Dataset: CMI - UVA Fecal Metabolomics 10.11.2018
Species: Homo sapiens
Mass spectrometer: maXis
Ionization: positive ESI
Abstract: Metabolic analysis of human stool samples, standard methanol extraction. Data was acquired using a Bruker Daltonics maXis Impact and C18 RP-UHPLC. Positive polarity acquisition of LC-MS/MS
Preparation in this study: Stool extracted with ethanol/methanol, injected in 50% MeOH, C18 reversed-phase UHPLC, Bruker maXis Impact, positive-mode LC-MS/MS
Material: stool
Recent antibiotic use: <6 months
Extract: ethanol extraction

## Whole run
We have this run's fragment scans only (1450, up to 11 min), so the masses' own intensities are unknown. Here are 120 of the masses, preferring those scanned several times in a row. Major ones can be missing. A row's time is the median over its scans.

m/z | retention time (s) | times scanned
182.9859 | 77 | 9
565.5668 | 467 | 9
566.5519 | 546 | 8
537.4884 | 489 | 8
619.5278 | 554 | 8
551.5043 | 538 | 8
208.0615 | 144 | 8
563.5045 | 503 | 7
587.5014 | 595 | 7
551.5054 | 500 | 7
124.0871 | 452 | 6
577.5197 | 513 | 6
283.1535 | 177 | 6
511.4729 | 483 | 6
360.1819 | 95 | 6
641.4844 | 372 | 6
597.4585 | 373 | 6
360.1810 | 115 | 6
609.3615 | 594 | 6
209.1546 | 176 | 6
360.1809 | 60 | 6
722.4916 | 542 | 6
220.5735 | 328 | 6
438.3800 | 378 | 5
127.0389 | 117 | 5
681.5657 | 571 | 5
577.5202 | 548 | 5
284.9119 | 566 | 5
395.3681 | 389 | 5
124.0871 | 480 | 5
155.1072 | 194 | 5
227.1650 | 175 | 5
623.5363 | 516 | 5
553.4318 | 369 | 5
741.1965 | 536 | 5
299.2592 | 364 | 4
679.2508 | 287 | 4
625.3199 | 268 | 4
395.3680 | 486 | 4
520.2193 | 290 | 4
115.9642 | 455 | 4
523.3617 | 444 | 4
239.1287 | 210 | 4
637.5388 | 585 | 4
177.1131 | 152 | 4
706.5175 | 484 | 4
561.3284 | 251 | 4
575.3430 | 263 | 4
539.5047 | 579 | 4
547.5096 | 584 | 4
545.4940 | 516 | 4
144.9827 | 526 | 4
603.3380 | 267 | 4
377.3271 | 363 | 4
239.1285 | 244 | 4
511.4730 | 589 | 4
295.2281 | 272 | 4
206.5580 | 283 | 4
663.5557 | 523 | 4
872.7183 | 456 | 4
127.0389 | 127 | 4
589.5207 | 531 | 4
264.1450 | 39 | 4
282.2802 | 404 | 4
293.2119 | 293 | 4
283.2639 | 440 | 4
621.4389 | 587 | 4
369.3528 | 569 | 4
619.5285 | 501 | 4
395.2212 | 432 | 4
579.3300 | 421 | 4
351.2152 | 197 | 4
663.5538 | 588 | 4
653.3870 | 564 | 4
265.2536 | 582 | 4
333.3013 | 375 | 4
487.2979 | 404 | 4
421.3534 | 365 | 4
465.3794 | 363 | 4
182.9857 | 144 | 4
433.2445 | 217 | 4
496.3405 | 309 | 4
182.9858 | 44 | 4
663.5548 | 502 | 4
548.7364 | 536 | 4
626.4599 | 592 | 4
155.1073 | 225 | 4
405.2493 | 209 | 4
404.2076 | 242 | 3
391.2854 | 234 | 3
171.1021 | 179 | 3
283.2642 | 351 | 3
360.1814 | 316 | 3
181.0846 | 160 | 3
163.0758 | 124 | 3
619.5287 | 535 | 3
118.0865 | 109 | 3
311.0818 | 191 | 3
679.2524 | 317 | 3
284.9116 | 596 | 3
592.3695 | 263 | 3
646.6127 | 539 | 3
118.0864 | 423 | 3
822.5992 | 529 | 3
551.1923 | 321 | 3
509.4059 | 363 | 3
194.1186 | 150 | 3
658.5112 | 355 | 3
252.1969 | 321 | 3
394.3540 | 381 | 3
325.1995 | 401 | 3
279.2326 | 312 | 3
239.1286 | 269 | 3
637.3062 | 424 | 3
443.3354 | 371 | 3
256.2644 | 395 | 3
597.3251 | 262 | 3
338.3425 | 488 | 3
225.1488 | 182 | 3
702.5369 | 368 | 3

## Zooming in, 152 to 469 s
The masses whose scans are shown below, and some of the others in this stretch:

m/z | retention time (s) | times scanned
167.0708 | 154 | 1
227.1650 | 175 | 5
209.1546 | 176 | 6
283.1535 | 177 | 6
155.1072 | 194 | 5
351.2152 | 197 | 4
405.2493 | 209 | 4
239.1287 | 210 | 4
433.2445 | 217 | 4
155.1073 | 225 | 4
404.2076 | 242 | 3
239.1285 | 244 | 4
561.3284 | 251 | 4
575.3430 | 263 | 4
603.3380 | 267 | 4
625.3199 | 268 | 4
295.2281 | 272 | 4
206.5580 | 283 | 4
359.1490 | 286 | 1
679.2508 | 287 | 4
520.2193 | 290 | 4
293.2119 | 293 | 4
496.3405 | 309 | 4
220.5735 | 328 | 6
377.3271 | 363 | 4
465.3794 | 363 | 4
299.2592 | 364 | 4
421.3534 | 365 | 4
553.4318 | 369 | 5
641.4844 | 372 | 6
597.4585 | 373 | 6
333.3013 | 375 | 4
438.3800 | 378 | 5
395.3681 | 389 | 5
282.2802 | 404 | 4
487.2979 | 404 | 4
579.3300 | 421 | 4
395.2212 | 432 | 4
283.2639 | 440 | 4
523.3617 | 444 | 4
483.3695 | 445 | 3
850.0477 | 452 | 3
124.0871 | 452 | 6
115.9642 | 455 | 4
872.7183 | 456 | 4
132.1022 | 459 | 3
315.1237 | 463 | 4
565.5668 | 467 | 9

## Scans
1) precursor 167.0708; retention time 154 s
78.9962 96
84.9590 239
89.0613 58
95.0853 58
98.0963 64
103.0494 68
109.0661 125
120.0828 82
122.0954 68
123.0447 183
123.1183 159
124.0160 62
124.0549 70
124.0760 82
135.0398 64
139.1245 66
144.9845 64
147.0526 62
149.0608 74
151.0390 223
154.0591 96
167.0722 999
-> Mass differences fit H2O to 149.0608. Low-mass fragments fit 123.0447 C7H7O2+, 95.0853 C7H11+.

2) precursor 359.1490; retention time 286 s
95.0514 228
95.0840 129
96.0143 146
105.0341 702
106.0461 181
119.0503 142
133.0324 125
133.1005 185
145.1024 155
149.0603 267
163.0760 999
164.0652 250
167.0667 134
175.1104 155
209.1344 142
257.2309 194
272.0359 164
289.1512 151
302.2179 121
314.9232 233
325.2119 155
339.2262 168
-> Tentative composition C20H23O6+. Another ion of the same compound would help confirm this.

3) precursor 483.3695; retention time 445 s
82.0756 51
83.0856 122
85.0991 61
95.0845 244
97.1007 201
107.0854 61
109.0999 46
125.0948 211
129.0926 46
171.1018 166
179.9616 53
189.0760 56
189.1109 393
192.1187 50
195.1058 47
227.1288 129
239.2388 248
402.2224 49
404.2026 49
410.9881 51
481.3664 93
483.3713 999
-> Tentative composition C28H51O6+. Another ion of the same compound would help confirm this.

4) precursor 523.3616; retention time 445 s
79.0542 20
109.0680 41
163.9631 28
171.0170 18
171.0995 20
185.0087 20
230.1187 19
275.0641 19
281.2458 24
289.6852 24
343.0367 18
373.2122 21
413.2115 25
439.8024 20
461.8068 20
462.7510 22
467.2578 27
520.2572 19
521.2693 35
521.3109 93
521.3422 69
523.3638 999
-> Tentative composition C28H52NaO7+. This scan alone may not settle the call.

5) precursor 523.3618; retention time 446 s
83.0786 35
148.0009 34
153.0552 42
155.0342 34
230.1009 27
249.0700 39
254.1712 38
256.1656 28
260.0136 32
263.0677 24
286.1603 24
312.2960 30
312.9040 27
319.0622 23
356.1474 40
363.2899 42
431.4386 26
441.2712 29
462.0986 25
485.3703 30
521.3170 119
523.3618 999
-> Tentative composition C28H52NaO7+. This scan alone may not settle the call.

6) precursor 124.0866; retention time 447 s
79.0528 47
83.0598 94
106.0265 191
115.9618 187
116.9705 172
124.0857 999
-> Likely inorganic or metal-containing ion. This scan alone may not settle the call. Estimated probability 0.74.

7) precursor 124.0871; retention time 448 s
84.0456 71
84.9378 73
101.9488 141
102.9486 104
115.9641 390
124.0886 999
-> Tentative composition C6H10N3+. This scan alone may not settle the call.

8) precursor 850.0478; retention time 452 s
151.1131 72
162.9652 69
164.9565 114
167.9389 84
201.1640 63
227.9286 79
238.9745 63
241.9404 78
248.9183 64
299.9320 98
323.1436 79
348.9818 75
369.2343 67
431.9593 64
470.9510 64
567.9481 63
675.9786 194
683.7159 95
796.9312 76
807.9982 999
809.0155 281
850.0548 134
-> Mass differences fit C3H6 to 807.9982.

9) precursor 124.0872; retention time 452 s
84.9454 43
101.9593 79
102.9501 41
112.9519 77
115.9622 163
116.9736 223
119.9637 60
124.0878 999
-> Tentative composition C6H10N3+.

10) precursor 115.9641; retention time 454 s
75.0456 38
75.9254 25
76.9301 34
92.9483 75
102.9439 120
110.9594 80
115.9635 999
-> Likely inorganic or metal-containing ion. Estimated probability 0.80.

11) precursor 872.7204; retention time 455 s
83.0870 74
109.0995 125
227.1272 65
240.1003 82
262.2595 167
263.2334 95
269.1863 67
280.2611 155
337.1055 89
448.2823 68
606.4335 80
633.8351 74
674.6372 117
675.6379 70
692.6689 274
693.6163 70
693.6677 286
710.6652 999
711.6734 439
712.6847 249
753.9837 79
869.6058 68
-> Tentatively the lipid HexCer 44:1;O4 (C50H97NO10, [M+H]+). Estimated probability 0.58.
Annotated peaks: 227.1272 C12H19O4+; 674.6372 C48H82O+•; 710.6652 C44H88NO5+ (loss of C6H10O5); 712.6847 C44H90NO5+ (loss of C6H8O5)

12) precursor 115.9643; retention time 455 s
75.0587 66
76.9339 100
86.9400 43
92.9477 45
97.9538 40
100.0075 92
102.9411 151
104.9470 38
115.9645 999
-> Likely inorganic or metal-containing ion. Estimated probability 0.65.

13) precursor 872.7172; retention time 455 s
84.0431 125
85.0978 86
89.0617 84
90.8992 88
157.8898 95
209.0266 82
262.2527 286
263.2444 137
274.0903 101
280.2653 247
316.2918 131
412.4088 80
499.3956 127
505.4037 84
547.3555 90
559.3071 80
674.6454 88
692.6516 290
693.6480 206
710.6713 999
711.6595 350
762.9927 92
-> Mass differences fit C6H12O6 to 692.6516.

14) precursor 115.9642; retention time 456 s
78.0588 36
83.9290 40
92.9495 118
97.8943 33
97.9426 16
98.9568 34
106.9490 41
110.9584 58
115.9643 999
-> Likely inorganic or metal-containing ion. Estimated probability 0.65.

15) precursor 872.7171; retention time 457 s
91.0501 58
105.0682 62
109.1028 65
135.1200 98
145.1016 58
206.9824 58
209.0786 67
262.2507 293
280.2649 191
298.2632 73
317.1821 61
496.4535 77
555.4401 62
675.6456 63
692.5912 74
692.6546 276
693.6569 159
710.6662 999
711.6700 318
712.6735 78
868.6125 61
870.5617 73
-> Mass differences fit C6H12O6 to 692.6546. Low-mass fragments fit 145.1016 C11H13+.

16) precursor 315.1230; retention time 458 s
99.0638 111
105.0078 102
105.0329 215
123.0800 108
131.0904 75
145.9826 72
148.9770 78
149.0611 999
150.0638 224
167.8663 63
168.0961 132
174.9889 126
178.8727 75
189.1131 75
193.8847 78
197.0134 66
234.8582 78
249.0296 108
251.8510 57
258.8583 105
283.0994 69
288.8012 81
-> Ion formula C18H19O5+; adduct and structure open. This scan alone may not settle the call.

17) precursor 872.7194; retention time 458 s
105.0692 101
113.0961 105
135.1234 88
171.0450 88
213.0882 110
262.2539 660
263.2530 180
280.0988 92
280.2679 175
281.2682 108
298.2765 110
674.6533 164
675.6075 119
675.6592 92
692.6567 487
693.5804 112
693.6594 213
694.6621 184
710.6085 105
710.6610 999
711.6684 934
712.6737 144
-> Mass differences fit C6H12O6 to 692.6567. Low-mass fragments fit 113.0961 C7H13O+.

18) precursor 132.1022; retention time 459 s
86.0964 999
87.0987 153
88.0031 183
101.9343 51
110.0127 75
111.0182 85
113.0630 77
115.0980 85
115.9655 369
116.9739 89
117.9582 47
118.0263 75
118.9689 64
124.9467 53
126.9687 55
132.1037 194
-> Ion C6H14NO2+, likely [M+H]+ of C6H13NO2; structure open. This scan alone may not settle the call. Estimated probability 0.90.
Structure candidates for C6H13NO2 [M+H]+, most likely first: 26% Leucine, CC(C)CC(N)C(=O)O; 3% Isoleucine, CCC(C)C(N)C(=O)O; 71% none of these
Annotated peaks: 86.0964 C5H12N+ (loss of CH2O2)

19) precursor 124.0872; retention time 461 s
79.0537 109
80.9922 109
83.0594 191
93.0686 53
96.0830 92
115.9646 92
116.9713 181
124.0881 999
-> Ion formula C6H10N3+; adduct and structure open. This scan alone may not settle the call.

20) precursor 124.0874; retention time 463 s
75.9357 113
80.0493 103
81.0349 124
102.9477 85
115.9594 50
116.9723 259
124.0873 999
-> Ion C6H10N3+, likely [M+H]+ of C6H9N3; structure open.

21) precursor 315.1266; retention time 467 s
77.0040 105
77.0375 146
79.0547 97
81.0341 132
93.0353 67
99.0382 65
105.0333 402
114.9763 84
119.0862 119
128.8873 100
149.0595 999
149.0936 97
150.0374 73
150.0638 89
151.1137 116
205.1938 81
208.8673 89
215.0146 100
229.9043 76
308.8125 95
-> Low-mass fragments fit 119.0862 C9H11+, 81.0341 C5H5O+, 79.0547 C6H7+.

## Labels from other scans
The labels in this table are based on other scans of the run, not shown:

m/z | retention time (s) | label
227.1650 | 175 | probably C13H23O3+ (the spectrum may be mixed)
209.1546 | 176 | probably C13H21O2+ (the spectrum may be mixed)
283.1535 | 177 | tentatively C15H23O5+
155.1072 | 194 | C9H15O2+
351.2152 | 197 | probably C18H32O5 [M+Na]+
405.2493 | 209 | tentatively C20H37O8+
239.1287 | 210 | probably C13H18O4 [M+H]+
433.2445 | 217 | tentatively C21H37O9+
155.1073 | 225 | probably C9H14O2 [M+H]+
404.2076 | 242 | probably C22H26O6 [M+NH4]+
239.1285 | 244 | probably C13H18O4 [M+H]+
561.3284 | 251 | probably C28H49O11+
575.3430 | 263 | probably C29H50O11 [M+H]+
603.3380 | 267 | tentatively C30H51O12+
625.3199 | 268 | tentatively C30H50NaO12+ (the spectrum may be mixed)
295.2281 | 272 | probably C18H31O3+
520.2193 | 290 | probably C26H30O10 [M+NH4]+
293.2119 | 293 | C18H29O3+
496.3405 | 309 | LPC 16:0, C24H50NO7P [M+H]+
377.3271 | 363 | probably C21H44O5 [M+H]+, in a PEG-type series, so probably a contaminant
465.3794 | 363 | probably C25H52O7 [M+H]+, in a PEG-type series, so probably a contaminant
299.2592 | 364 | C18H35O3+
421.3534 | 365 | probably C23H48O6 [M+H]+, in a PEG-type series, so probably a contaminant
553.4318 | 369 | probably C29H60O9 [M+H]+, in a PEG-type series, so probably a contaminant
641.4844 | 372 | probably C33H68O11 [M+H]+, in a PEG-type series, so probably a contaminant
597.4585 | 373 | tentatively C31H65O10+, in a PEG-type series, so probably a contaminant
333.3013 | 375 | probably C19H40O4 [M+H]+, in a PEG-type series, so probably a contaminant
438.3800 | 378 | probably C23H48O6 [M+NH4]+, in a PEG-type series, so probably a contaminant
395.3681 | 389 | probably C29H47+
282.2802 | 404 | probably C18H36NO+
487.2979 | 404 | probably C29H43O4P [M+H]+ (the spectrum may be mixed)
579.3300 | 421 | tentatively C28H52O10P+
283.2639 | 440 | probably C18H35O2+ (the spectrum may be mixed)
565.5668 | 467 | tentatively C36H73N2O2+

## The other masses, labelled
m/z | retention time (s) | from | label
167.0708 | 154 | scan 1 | unassigned
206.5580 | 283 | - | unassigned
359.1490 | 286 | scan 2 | tentatively C20H23O6+
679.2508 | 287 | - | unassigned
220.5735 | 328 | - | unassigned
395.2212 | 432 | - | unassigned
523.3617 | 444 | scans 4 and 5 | tentatively C28H52NaO7+
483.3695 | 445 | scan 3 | tentatively C28H51O6+
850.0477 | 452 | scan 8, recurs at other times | unassigned (perhaps background, or a peak's tail)
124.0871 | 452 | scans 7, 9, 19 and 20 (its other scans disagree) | probably C6H9N3 [M+H]+
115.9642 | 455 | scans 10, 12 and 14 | probably an inorganic or metal-containing ion
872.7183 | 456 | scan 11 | tentatively HexCer 44:1;O4, C50H97NO10 [M+H]+
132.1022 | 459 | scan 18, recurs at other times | probably C6H13NO2 [M+H]+ (perhaps background, or a peak's tail)
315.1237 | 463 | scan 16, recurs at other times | probably C18H19O5+ (perhaps background, or a peak's tail)